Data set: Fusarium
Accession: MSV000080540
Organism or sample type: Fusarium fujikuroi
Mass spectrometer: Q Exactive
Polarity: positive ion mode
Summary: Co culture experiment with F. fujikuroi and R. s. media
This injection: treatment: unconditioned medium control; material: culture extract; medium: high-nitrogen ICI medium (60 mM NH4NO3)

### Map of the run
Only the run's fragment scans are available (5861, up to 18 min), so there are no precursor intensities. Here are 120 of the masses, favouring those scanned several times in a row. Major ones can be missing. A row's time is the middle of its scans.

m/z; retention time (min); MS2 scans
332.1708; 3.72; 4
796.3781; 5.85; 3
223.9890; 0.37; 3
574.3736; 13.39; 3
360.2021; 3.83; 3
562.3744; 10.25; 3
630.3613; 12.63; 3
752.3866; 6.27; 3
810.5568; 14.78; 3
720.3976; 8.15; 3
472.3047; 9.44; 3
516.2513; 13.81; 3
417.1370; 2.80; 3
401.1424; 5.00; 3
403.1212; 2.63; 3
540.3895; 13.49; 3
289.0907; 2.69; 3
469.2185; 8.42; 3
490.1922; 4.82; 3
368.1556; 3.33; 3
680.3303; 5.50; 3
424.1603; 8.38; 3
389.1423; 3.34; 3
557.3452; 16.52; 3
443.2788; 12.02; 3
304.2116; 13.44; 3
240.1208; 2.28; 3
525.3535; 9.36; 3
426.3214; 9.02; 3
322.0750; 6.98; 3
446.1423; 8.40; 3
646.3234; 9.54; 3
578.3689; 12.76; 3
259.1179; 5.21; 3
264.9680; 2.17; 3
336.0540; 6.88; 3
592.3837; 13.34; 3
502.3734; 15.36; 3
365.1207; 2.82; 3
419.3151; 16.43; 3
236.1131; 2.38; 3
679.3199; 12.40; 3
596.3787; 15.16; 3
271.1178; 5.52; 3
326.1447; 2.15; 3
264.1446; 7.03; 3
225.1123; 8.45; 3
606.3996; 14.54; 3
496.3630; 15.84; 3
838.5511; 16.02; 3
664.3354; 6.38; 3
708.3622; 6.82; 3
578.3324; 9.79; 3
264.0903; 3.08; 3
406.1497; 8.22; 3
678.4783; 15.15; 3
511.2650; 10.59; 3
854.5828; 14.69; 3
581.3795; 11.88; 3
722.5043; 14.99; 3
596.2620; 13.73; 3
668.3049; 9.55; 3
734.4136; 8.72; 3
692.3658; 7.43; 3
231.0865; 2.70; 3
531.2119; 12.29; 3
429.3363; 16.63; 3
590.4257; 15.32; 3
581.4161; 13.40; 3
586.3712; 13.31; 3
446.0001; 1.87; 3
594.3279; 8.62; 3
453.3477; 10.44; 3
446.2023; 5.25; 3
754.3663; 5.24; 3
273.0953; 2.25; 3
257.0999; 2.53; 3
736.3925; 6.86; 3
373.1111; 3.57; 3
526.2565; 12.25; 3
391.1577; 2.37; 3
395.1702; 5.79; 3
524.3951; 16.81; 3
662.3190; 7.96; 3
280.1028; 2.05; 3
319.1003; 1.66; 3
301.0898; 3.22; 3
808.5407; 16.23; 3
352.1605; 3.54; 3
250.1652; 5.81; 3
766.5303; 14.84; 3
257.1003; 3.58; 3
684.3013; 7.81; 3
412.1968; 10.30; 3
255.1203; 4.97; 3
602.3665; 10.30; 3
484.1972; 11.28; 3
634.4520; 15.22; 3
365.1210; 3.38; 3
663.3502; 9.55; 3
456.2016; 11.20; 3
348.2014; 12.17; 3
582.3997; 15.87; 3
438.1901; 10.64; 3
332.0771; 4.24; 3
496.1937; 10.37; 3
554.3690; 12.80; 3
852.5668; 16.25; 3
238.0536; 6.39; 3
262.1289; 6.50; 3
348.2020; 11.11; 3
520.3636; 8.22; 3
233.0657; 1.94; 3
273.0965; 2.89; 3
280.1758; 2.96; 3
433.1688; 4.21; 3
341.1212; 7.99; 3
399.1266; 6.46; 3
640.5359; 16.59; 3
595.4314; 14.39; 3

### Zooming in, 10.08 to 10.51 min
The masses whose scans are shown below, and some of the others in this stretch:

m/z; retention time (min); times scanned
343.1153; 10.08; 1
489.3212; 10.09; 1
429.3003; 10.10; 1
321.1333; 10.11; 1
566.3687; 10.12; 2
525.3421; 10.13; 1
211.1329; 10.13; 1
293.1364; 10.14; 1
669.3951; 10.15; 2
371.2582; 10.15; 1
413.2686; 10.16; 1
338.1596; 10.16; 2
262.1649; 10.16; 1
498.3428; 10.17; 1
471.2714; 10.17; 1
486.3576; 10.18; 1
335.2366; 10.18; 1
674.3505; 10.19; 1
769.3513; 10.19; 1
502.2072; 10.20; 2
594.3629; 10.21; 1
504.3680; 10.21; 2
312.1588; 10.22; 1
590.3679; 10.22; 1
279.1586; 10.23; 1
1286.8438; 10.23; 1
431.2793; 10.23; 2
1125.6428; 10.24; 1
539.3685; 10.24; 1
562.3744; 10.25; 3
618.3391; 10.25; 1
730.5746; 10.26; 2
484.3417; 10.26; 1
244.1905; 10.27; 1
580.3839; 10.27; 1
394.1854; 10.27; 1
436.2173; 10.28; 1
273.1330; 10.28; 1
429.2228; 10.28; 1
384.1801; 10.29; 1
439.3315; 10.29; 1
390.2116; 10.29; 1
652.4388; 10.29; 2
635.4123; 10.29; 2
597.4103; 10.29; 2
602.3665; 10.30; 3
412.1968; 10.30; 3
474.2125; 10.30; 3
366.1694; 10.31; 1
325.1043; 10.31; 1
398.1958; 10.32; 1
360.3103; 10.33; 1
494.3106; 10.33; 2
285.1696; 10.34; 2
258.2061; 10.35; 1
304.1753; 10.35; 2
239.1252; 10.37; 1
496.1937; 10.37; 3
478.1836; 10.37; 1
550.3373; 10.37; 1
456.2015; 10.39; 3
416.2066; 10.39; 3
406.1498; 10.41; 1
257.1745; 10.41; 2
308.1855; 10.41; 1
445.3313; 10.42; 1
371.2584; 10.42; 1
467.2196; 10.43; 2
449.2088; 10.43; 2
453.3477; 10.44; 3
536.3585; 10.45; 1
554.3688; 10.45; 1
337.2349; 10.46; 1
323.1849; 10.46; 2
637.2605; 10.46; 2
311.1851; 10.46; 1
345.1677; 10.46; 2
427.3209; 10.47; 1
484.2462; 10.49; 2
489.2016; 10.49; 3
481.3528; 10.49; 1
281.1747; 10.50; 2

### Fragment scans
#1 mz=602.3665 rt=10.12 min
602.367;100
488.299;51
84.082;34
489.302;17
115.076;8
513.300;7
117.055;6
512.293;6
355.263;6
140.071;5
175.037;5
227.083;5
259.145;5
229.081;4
C32H53NNaO8+; most likely C32H53NO8 as [M+Na]+. No structure assigned.
Annotated peaks: 602.367: C32H53NNaO8+ (precursor); 488.299: C26H43NNaO6+ loss of C6H10O2; 175.037: C8H8NaO3+; 140.071: C7H10NO2+; 117.055: C5H9O3+; 115.076: C6H11O2+; 84.082: C5H10N+

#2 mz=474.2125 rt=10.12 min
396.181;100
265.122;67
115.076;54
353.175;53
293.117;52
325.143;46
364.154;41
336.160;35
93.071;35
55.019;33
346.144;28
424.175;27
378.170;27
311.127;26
C25H32NO8+; most likely C25H31NO8 as [M+H]+. No structure assigned.
Annotated peaks: 424.175: C24H26NO6+; 396.181: C23H26NO5+ loss of C2H6O3; 378.170: C23H24NO4+; 364.154: C22H22NO4+; 353.175: C22H25O4+ loss of C3H7NO4; 346.144: C22H20NO3+; 336.160: C21H22NO3+ loss of C4H10O5; 325.143: C20H21O4+ loss of C5H11NO4; 311.127: C19H19O4+ loss of C6H13NO4; 293.117: C19H17O3+ loss of C6H15NO5; 265.122: C18H17O2+; 115.076: C6H11O2+; 93.071: C7H9+

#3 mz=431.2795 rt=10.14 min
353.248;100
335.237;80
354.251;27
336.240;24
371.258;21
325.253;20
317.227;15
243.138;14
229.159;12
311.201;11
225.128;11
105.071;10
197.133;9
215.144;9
Ion formula probably C26H39O5+.
Annotated peaks: 371.258: C24H35O3+ loss of C2H4O2; 353.248: C24H33O2+ loss of C2H6O3; 335.237: C24H31O+; 325.253: C23H33O+ loss of C3H6O4; 317.227: C24H29+; 311.201: C21H27O2+ loss of C5H12O3; 243.138: C16H19O2+ loss of C10H20O3; 229.159: C16H21O+; 225.128: C16H17O+; 215.144: C15H19O+; 197.133: C15H17+; 105.071: C8H9+

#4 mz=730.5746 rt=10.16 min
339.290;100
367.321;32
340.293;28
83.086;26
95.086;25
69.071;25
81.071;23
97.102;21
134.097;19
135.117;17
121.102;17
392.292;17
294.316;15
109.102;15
Ion formula C41H81NO7P+; adduct and structure open. Class: Glycerophospholipids.
Annotated peaks: 392.292: C20H43NO4P+; 367.321: C23H43O3+; 339.290: C21H39O3+; 294.316: C20H40N+; 135.117: C10H15+; 134.097: C9H12N+; 121.102: C9H13+; 109.102: C8H13+; 97.102: C7H13+; 95.086: C7H11+; 83.086: C6H11+; 81.071: C6H9+; 69.071: C5H9+

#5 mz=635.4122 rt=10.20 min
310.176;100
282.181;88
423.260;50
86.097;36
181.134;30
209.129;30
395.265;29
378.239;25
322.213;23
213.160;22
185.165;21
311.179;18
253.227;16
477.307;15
C32H55N6O7+; most likely C32H54N6O7 as [M+H]+. No structure assigned. Class: Carboxylic acids and derivatives.
Annotated peaks: 423.260: C21H35N4O5+; 395.265: C20H35N4O4+; 378.239: C20H32N3O4+; 322.213: C17H28N3O3+; 310.176: C15H24N3O4+; 282.181: C14H24N3O3+; 253.227: C15H29N2O+; 213.160: C11H21N2O2+; 209.129: C11H17N2O2+; 185.165: C10H21N2O+; 181.134: C10H17N2O+; 86.097: C5H12N+

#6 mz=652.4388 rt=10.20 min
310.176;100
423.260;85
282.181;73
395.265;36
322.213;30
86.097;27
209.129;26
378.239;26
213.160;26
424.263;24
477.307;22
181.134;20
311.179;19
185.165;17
Elutes with scan 5, and the two masses fit one molecule, C32H54N6O7, as [M+H]+ there and [M+NH4]+ here. So this ion is probably C32H58N7O7+.
Annotated peaks: 423.260: C21H35N4O5+; 395.265: C20H35N4O4+; 378.239: C20H32N3O4+; 322.213: C17H28N3O3+; 310.176: C15H24N3O4+; 282.181: C14H24N3O3+; 213.160: C11H21N2O2+; 209.129: C11H17N2O2+; 185.165: C10H21N2O+; 181.134: C10H17N2O+; 86.097: C5H12N+

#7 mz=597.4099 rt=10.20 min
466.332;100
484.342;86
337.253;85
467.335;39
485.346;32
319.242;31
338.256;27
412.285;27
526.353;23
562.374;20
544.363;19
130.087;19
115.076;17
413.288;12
Elutes with scan 1, and together they fit one molecule, C32H53NO8, as [M+Na]+ there and [M+NH4]+ here. The ion is then C32H57N2O8+.
Annotated peaks: 562.374: C32H52NO7+ loss of H2O + NH3; 544.363: C32H50NO6+ loss of 2 H2O + NH3; 526.353: C32H48NO5+; 484.342: C30H46NO4+; 466.332: C30H44NO3+; 412.285: C23H40O6+•; 319.242: C24H31+; 130.087: C6H12NO2+; 115.076: C6H11O2+

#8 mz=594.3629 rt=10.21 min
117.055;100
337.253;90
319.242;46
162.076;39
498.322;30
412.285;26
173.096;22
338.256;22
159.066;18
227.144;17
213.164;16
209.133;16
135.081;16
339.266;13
Ion formula probably C32H52NO9+. Class: Steroids and steroid derivatives.
Annotated peaks: 498.322: C30H44NO5+; 412.285: C26H38NO3+ loss of C6H14O6; 337.253: C24H33O+; 319.242: C24H31+; 227.144: C16H19O+; 213.164: C16H21+; 209.133: C16H17+; 173.096: C12H13O+; 162.076: C6H12NO4+; 159.066: C7H11O4+; 135.081: C9H11O+; 117.055: C5H9O3+

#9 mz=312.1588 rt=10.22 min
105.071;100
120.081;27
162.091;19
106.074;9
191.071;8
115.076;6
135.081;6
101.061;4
C19H22NO3+; most likely C19H21NO3 as [M+H]+. No structure assigned.
Annotated peaks: 191.071: C11H11O3+ loss of C8H11N; 162.091: C10H12NO+ loss of C9H10O2; 135.081: C9H11O+ loss of C10H11NO2; 120.081: C8H10N+ loss of C11H12O3; 115.076: C6H11O2+ loss of C13H11NO; 105.071: C8H9+; 101.061: C5H9O2+
Structure candidates for C19H21NO3 [M+H]+, most likely first: CC(=O)NC(Cc1ccccc1)C(=O)OCCc1ccccc1 (in silico), p=14%; other, p=86%

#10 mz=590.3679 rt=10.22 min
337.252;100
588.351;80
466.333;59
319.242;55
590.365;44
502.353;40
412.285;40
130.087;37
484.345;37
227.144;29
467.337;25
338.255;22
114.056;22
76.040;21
Ion formula C33H52NO8+; adduct and structure open. Class: Steroids and steroid derivatives.
Annotated peaks: 590.365: C33H52NO8+ (precursor); 502.353: C30H48NO5+ loss of C3H4O3; 484.345: C30H46NO4+ loss of C3H6O4; 466.333: C30H44NO3+ loss of C3H8O5; 412.285: C26H38NO3+ loss of C7H14O5; 337.252: C24H33O+; 319.242: C24H31+; 227.144: C16H19O+; 130.087: C6H12NO2+; 114.056: C5H8NO2+; 76.040: C2H6NO2+

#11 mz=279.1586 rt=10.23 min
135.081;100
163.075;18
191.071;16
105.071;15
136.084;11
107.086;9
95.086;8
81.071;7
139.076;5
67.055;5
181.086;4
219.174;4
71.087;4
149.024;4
C16H23O4+; most likely C16H22O4 as [M+H]+. No structure assigned.
Annotated peaks: 191.071: C11H11O3+ loss of C5H12O; 181.086: C10H13O3+ loss of C6H10O; 163.075: C10H11O2+ loss of C6H12O2; 149.024: C8H5O3+ loss of C8H18O; 139.076: C8H11O2+ loss of C8H12O2; 135.081: C9H11O+ loss of C7H12O3; 107.086: C8H11+ loss of C8H12O4; 105.071: C8H9+ loss of C8H14O4; 95.086: C7H11+ loss of C9H12O4; 81.071: C6H9+ loss of C10H14O4; 71.087: C5H11+; 67.055: C5H7+

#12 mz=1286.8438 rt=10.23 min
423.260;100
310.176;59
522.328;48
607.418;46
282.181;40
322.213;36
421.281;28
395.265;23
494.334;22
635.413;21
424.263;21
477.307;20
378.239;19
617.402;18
Elutes with scan 5, and the two masses fit one molecule, C32H54N6O7, as [M+H]+ there and [2M+NH4]+ here. So this ion is probably C64H112N13O14+.
Annotated peaks: 322.213: C17H28N3O3+; 310.176: C15H24N3O4+; 282.181: C14H24N3O3+

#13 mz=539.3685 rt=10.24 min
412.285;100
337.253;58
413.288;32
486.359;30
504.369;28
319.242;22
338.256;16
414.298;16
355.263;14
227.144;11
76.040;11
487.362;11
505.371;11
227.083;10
C29H51N2O7+; most likely C29H47NO7 as [M+NH4]+. No structure assigned.

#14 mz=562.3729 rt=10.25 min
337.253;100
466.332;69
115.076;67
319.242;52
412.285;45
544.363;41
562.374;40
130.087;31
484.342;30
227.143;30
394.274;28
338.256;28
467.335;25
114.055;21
Ion formula probably C32H52NO7+.
Annotated peaks: 562.374: C32H52NO7+ (precursor); 544.363: C32H50NO6+ loss of H2O; 484.342: C30H46NO4+ loss of C2H6O3; 466.332: C30H44NO3+; 412.285: C26H38NO3+ loss of C6H14O4; 394.274: C23H38O5+•; 337.253: C24H33O+; 227.143: C16H19O+; 130.087: C6H12NO2+; 115.076: C6H11O2+; 114.055: C5H8NO2+

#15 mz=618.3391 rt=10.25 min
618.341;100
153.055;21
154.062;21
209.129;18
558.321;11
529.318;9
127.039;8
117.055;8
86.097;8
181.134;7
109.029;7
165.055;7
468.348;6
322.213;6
Comes out with scan 1, and the two masses fit one molecule, C32H53NO8, as [M+Na]+ there and [M+K]+ here. So this ion is probably C32H53KNO8+.
Annotated peaks: 618.341: C32H53KNO8+ (precursor); 558.321: C30H49KNO6+ loss of C2H4O2; 322.213: C19H30O4+•; 165.055: C9H9O3+; 154.062: C6H13KNO+; 153.055: C8H9O3+; 127.039: C6H7O3+; 117.055: C5H9O3+; 109.029: C6H5O2+; 86.097: C5H12N+

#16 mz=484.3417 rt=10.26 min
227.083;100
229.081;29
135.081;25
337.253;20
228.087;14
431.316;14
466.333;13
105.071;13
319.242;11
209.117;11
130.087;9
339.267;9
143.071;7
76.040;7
Ion formula probably C30H46NO4+. Another ion of the same compound would help confirm this.

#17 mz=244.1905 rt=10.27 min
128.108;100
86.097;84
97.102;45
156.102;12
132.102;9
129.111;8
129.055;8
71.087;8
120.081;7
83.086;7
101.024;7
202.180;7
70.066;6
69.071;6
C13H26NO3+; most likely C13H25NO3 as [M+H]+. No structure assigned. Class: Carboxylic acids and derivatives.
Annotated peaks: 202.180: C11H24NO2+ loss of C2H2O; 156.102: C8H14NO2+ loss of C5H12O; 132.102: C6H14NO2+ loss of C7H12O; 129.055: C6H9O3+ loss of C7H17N; 128.108: C7H14NO+ loss of C6H12O2; 120.081: C8H10N+; 101.024: C4H5O3+ loss of C9H21N; 97.102: C7H13+ loss of C6H13NO3; 86.097: C5H12N+ loss of C8H14O3; 83.086: C6H11+ loss of C7H15NO3; 71.087: C5H11+ loss of C8H15NO3; 70.066: C4H8N+ loss of C9H18O3; 69.071: C5H9+ loss of C8H17NO3

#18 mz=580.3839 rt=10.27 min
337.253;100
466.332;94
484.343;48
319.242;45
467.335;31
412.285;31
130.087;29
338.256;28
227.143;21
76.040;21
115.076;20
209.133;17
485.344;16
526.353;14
Comes out with scan 1, and the two masses fit one molecule, C32H53NO8, as [M+Na]+ there and [M+H]+ here. So this ion is probably C32H54NO8+.
Annotated peaks: 526.353: C32H48NO5+ loss of 3 H2O; 484.343: C30H46NO4+; 466.332: C30H44NO3+; 412.285: C23H40O6+•; 227.143: C16H19O+; 209.133: C16H17+; 130.087: C6H12NO2+; 115.076: C6H11O2+; 76.040: C2H6NO2+

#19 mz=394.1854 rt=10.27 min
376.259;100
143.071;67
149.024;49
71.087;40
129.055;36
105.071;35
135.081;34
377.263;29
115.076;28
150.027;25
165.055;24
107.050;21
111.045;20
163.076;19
Ion formula probably C20H28NO7+.
Annotated peaks: 165.055: C9H9O3+; 163.076: C10H11O2+; 149.024: C8H5O3+; 135.081: C9H11O+; 129.055: C6H9O3+; 115.076: C6H11O2+; 111.045: C6H7O2+; 107.050: C7H7O+; 105.071: C8H9+; 71.087: C5H11+

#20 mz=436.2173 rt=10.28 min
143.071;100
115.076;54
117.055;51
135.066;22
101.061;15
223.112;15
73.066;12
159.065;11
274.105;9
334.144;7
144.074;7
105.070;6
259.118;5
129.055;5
C19H34NO10+; most likely C19H30O10 as [M+NH4]+. No structure assigned.
Annotated peaks: 259.118: C12H19O6+ loss of C7H15NO4; 223.112: C16H15O+; 159.065: C7H11O4+; 135.066: C5H11O4+; 129.055: C6H9O3+; 117.055: C5H9O3+; 115.076: C6H11O2+; 105.070: C8H9+; 101.061: C5H9O2+; 73.066: C4H9O+

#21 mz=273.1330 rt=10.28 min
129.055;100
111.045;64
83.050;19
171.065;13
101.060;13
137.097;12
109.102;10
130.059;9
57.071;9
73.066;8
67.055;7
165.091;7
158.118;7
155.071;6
C13H21O6+; most likely C13H20O6 as [M+H]+. No structure assigned.
Annotated peaks: 171.065: C8H11O4+ loss of C5H10O2; 165.091: C10H13O2+ loss of C3H8O4; 155.071: C8H11O3+ loss of C5H10O3; 137.097: C9H13O+ loss of C4H8O5; 129.055: C6H9O3+ loss of C7H12O3; 111.045: C6H7O2+ loss of C7H14O4; 109.102: C8H13+ loss of C5H8O6; 101.060: C5H9O2+ loss of C8H12O4; 83.050: C5H7O+ loss of C8H14O5; 73.066: C4H9O+; 67.055: C5H7+; 57.071: C4H9+

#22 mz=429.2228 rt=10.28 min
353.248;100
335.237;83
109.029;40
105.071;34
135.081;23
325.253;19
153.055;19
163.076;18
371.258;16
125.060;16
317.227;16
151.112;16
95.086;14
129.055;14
Ion formula probably C20H33N2O8+. Another ion of the same compound would help confirm this. Much of the strong signal is not assigned to this ion.

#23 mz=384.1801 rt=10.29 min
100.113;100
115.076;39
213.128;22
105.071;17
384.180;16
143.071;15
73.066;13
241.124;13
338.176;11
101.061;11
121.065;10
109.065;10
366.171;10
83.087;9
Ion formula C22H26NO5+; adduct and structure open.
Annotated peaks: 384.180: C22H26NO5+ (precursor); 366.171: C22H24NO4+ loss of H2O; 338.176: C21H24NO3+ loss of CH2O2; 241.124: C16H17O2+ loss of C6H9NO3; 213.128: C15H17O+ loss of C7H9NO4; 121.065: C8H9O+; 115.076: C6H11O2+; 109.065: C7H9O+; 105.071: C8H9+; 101.061: C5H9O2+; 100.113: C6H14N+; 83.087: C6H11+; 73.066: C4H9O+

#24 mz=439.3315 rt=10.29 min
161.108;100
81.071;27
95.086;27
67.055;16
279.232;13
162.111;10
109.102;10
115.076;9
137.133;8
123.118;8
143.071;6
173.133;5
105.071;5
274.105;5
Ion formula probably C28H43N2O2+.
Annotated peaks: 279.232: C18H31O2+ loss of C10H12N2; 173.133: C13H17+; 161.108: C10H13N2+; 137.133: C10H17+; 123.118: C9H15+; 115.076: C6H11O2+; 109.102: C8H13+; 105.071: C8H9+; 95.086: C7H11+; 81.071: C6H9+; 67.055: C5H7+

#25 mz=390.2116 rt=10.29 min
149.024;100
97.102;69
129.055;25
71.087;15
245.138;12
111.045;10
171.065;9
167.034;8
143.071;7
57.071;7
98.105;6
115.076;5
Fragments with one fitting formula: 129.055 C6H9O3+, 111.045 C6H7O2+, 97.102 C7H13+.

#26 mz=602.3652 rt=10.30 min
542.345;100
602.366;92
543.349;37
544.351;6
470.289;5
C32H53NNaO8+; most likely C32H53NO8 as [M+Na]+. No structure assigned. This scan alone may not settle the call.
Annotated peaks: 602.366: C32H53NNaO8+ (precursor); 542.345: C30H49NNaO6+ loss of C2H4O2; 470.289: C26H41NNaO5+ loss of C6H12O3

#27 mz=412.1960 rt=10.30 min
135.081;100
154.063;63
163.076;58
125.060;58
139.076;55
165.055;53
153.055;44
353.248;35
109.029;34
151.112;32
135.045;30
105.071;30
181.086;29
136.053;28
Ion formula probably C20H30NO8+.
Annotated peaks: 181.086: C10H13O3+; 165.055: C9H9O3+; 163.076: C10H11O2+; 154.063: C8H10O3+•; 153.055: C8H9O3+; 151.112: C10H15O+; 139.076: C8H11O2+; 136.053: C8H8O2+•; 135.081: C9H11O+; 135.045: C8H7O2+; 125.060: C7H9O2+; 109.029: C6H5O2+; 105.071: C8H9+

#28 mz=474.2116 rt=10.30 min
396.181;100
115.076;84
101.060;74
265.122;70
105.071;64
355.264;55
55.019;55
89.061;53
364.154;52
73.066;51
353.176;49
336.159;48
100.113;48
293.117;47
Ion formula probably C25H32NO8+.
Annotated peaks: 396.181: C23H26NO5+ loss of C2H6O3; 364.154: C22H22NO4+; 353.176: C22H25O4+ loss of C3H7NO4; 336.159: C21H22NO3+ loss of C4H10O5; 293.117: C19H17O3+ loss of C6H15NO5; 265.122: C18H17O2+; 115.076: C6H11O2+; 105.071: C8H9+; 101.060: C5H9O2+; 100.113: C6H14N+; 89.061: C4H9O2+; 73.066: C4H9O+; 55.019: C3H3O+

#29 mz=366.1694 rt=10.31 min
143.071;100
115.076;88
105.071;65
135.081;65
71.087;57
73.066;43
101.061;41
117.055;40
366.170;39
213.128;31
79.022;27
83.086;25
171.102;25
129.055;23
Ion formula probably C22H24NO4+.
Annotated peaks: 366.170: C22H24NO4+ (precursor); 213.128: C15H17O+ loss of C7H7NO3; 171.102: C9H15O3+ loss of C13H9NO; 135.081: C9H11O+; 129.055: C6H9O3+; 117.055: C5H9O3+; 115.076: C6H11O2+; 105.071: C8H9+; 101.061: C5H9O2+; 83.086: C6H11+; 73.066: C4H9O+; 71.087: C5H11+

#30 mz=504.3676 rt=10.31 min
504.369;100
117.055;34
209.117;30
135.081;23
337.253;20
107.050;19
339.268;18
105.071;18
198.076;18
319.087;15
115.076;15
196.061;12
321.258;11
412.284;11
Ion formula probably C30H50NO5+.
Annotated peaks: 504.369: C30H50NO5+ (precursor); 339.268: C24H35O+ loss of C6H15NO4; 209.117: C12H17O3+; 198.076: C9H12NO4+; 196.061: C9H10NO4+; 135.081: C9H11O+; 117.055: C5H9O3+; 115.076: C6H11O2+; 107.050: C7H7O+; 105.071: C8H9+

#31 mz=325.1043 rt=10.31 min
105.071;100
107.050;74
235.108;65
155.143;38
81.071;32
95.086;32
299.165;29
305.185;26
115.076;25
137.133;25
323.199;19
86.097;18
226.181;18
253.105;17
Fragments with one fitting formula: 137.133 C10H17+, 115.076 C6H11O2+, 107.050 C7H7O+, 105.071 C8H9+, 95.086 C7H11+, 86.097 C5H12N+, 81.071 C6H9+. Possible markers: 86.097 (leucine or isoleucine immonium).

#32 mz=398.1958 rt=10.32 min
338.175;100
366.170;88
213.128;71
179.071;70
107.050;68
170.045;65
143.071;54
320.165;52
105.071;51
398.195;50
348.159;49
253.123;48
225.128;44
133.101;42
Ion formula C23H28NO5+; adduct and structure open.
Annotated peaks: 398.195: C23H28NO5+ (precursor); 366.170: C22H24NO4+ loss of CH4O; 348.159: C22H22NO3+; 338.175: C21H24NO3+ loss of C2H4O2; 320.165: C21H22NO2+ loss of C2H6O3; 253.123: C17H17O2+ loss of C6H11NO3; 225.128: C16H17O+ loss of C7H11NO4; 213.128: C15H17O+ loss of C8H11NO4; 179.071: C10H11O3+; 170.045: C7H8NO4+; 133.101: C10H13+; 107.050: C7H7O+; 105.071: C8H9+

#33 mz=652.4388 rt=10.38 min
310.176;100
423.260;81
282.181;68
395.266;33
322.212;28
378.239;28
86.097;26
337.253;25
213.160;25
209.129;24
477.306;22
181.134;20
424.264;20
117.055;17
Appears at about the same time as scan 5, and the two masses fit one molecule, C32H54N6O7, as [M+H]+ there and [M+NH4]+ here. That would make the ion C32H58N7O7+.
Annotated peaks: 395.266: C20H35N4O4+; 378.239: C20H32N3O4+; 337.253: C24H33O+; 322.212: C17H28N3O3+; 310.176: C15H24N3O4+; 282.181: C14H24N3O3+; 213.160: C11H21N2O2+; 209.129: C11H17N2O2+; 181.134: C10H17N2O+; 117.055: C5H9O3+; 86.097: C5H12N+

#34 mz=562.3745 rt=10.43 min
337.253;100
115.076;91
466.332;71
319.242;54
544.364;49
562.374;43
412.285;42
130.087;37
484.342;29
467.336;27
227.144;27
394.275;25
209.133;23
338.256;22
Ion formula probably C32H52NO7+.
Annotated peaks: 562.374: C32H52NO7+ (precursor); 544.364: C32H50NO6+ loss of H2O; 484.342: C30H46NO4+ loss of C2H6O3; 466.332: C30H44NO3+; 412.285: C26H38NO3+ loss of C6H14O4; 337.253: C24H33O+; 227.144: C16H19O+; 209.133: C16H17+; 130.087: C6H12NO2+; 115.076: C6H11O2+

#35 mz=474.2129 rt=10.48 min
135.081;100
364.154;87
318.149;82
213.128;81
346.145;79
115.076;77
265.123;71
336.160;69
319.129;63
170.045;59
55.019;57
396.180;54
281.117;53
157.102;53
C25H32NO8+; most likely C25H31NO8 as [M+H]+. No structure assigned.
Annotated peaks: 396.180: C23H26NO5+ loss of C2H6O3; 364.154: C22H22NO4+; 346.145: C22H20NO3+; 336.160: C21H22NO3+ loss of C4H10O5; 281.117: C18H17O3+ loss of C7H15NO5; 265.123: C18H17O2+; 213.128: C15H17O+; 170.045: C7H8NO4+; 157.102: C12H13+; 135.081: C9H11O+; 115.076: C6H11O2+
Structure candidates for C25H31NO8 [M+H]+, most likely first: CC=C(C=C(C)C=C(C)C=CC=C(C)C(=O)C12OC1C(O)(CCOC(C)=O)NC2=O)C(=O)OC (in silico), p=10%; other, p=90%

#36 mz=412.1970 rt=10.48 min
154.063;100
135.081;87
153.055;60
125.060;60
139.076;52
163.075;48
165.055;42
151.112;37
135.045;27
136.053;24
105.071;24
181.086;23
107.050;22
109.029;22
Ion formula probably C20H30NO8+.
Annotated peaks: 181.086: C10H13O3+; 165.055: C9H9O3+; 163.075: C10H11O2+; 154.063: C8H10O3+•; 153.055: C8H9O3+; 151.112: C10H15O+; 139.076: C8H11O2+; 136.053: C8H8O2+•; 135.081: C9H11O+; 135.045: C8H7O2+; 125.060: C7H9O2+; 109.029: C6H5O2+; 107.050: C7H7O+; 105.071: C8H9+

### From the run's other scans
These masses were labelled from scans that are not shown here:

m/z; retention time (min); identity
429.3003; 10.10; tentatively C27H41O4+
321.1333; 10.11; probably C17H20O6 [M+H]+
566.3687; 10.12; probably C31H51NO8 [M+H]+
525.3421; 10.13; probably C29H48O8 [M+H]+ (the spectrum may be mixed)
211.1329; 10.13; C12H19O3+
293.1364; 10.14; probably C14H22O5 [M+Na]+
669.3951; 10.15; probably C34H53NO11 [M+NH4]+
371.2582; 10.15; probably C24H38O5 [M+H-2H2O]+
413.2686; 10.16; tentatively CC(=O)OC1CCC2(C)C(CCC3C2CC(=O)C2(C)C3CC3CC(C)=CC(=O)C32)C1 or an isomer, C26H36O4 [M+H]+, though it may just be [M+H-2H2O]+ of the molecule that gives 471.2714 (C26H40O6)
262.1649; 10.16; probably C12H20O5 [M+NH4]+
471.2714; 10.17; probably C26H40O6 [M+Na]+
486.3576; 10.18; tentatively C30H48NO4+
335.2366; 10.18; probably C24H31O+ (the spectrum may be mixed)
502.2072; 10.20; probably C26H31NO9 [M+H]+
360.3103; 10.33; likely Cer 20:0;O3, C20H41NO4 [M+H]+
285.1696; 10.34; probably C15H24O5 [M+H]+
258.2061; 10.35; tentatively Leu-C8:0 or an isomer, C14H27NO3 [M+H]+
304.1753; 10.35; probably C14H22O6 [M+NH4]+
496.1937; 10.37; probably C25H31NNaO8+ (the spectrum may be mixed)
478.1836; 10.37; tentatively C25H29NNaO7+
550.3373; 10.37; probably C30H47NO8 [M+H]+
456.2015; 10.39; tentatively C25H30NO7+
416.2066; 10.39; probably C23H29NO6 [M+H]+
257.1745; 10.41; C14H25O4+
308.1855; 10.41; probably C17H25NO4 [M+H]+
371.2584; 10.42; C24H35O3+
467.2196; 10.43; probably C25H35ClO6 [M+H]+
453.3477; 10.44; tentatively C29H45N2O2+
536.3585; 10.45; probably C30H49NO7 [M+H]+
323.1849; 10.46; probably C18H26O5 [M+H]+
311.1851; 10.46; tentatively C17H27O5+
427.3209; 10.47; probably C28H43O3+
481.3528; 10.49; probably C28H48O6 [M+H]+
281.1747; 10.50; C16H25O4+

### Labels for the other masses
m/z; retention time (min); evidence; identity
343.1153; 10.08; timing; probably [M+Na]+ of the molecule that gives 321.1333 (C17H20O6)
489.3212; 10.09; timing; probably [M+H-2H2O]+ of the molecule that gives 525.3421 (C29H48O8)
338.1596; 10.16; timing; probably [M+NH4]+ of the molecule that gives 321.1333 (C17H20O6)
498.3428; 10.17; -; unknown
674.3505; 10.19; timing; probably [M+Na]+ of the molecule that gives 669.3951 (C34H53NO11)
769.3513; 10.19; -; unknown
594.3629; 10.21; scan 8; tentatively C32H52NO9+
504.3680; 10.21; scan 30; tentatively C30H50NO5+
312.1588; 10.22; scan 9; probably C19H21NO3 [M+H]+
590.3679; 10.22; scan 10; C33H52NO8+
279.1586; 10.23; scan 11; probably C16H22O4 [M+H]+
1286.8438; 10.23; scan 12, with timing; probably [2M+NH4]+ of the molecule that gives 635.4123 (C32H54N6O7)
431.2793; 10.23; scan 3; tentatively C26H39O5+
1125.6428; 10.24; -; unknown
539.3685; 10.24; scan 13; probably C29H47NO7 [M+NH4]+
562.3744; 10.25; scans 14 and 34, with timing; probably [M+H-H2O]+ of the molecule that gives 580.3839 (C32H53NO8)
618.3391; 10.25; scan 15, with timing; probably [M+K]+ of the molecule that gives 580.3839 (C32H53NO8)
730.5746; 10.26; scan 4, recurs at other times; C41H81NO7P+ (perhaps background, or a peak's tail)
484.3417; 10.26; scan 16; tentatively C30H46NO4+
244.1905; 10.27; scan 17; probably C13H25NO3 [M+H]+
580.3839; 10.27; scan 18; probably C32H53NO8 [M+H]+
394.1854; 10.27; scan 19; tentatively C20H28NO7+
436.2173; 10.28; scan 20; probably C19H30O10 [M+NH4]+
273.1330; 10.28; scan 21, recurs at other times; probably C13H20O6 [M+H]+ (perhaps background, or a peak's tail)
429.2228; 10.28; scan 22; tentatively C20H33N2O8+ (the spectrum may be mixed)
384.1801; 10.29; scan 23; C22H26NO5+
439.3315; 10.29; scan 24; tentatively C28H43N2O2+
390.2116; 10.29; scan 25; unknown
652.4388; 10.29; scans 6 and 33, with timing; probably [M+NH4]+ of the molecule that gives 635.4123 (C32H54N6O7)
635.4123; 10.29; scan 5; probably C32H54N6O7 [M+H]+
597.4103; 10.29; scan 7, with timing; probably [M+NH4]+ of the molecule that gives 580.3839 (C32H53NO8)
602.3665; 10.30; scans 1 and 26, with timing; probably [M+Na]+ of the molecule that gives 580.3839 (C32H53NO8)
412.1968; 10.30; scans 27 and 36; tentatively C20H30NO8+
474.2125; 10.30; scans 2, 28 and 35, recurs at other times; probably C25H31NO8 [M+H]+ (perhaps background, or a peak's tail)
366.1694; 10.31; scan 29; tentatively C22H24NO4+
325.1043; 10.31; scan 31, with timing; probably [M+K]+ of the molecule that gives 304.1753 (C14H22O6)
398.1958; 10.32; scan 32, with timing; probably [M+H-H2O]+ of the molecule that gives 416.2066 (C23H29NO6)
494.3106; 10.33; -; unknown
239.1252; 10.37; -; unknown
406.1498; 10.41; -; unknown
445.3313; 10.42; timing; probably [M+H-2H2O]+ of the molecule that gives 481.3528 (C28H48O6)
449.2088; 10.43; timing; probably [M+H-H2O]+ of the molecule that gives 467.2196 (C25H35ClO6)
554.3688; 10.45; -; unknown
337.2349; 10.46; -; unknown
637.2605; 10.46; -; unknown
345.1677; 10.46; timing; probably [M+Na]+ of the molecule that gives 323.1849 (C18H26O5)
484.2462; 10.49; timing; probably [M+NH4]+ of the molecule that gives 467.2196 (C25H35ClO6)
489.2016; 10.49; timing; probably [M+Na]+ of the molecule that gives 467.2196 (C25H35ClO6)

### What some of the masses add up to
- At 10.11 min, 3 masses probably come from one molecule, C17H20O6: 321.1333 [M+H]+, 343.1153 [M+Na]+ and 338.1596 [M+NH4]+.
- At 10.13 min, 2 masses probably come from one molecule, C29H48O8: 525.3421 [M+H]+ and 489.3212 [M+H-2H2O]+.
- At 10.15 min, 2 masses probably come from one molecule, C34H53NO11: 669.3951 [M+NH4]+ and 674.3505 [M+Na]+.
- At 10.27 min, 5 masses probably come from one molecule, C32H53NO8: 580.3839 [M+H]+, 602.3665 [M+Na]+, 597.4103 [M+NH4]+, 618.3391 [M+K]+ and 562.3744 [M+H-H2O]+.
- At 10.29 min, 3 masses probably come from one molecule, C32H54N6O7: 635.4123 [M+H]+, 652.4388 [M+NH4]+ and 1286.8438 [2M+NH4]+.
- At 10.35 min, 2 masses probably come from one molecule, C14H22O6: 304.1753 [M+NH4]+ and 325.1043 [M+K]+.
- At 10.39 min, 2 masses probably come from one molecule, C23H29NO6: 416.2066 [M+H]+ and 398.1958 [M+H-H2O]+.
- At 10.43 min, 4 masses probably come from one molecule, C25H35ClO6: 467.2196 [M+H]+, 489.2016 [M+Na]+, 484.2462 [M+NH4]+ and 449.2088 [M+H-H2O]+.
- At 10.46 min, 2 masses probably come from one molecule, C18H26O5: 323.1849 [M+H]+ and 345.1677 [M+Na]+.
- At 10.49 min, 2 masses probably come from one molecule, C28H48O6: 481.3528 [M+H]+ and 445.3313 [M+H-2H2O]+.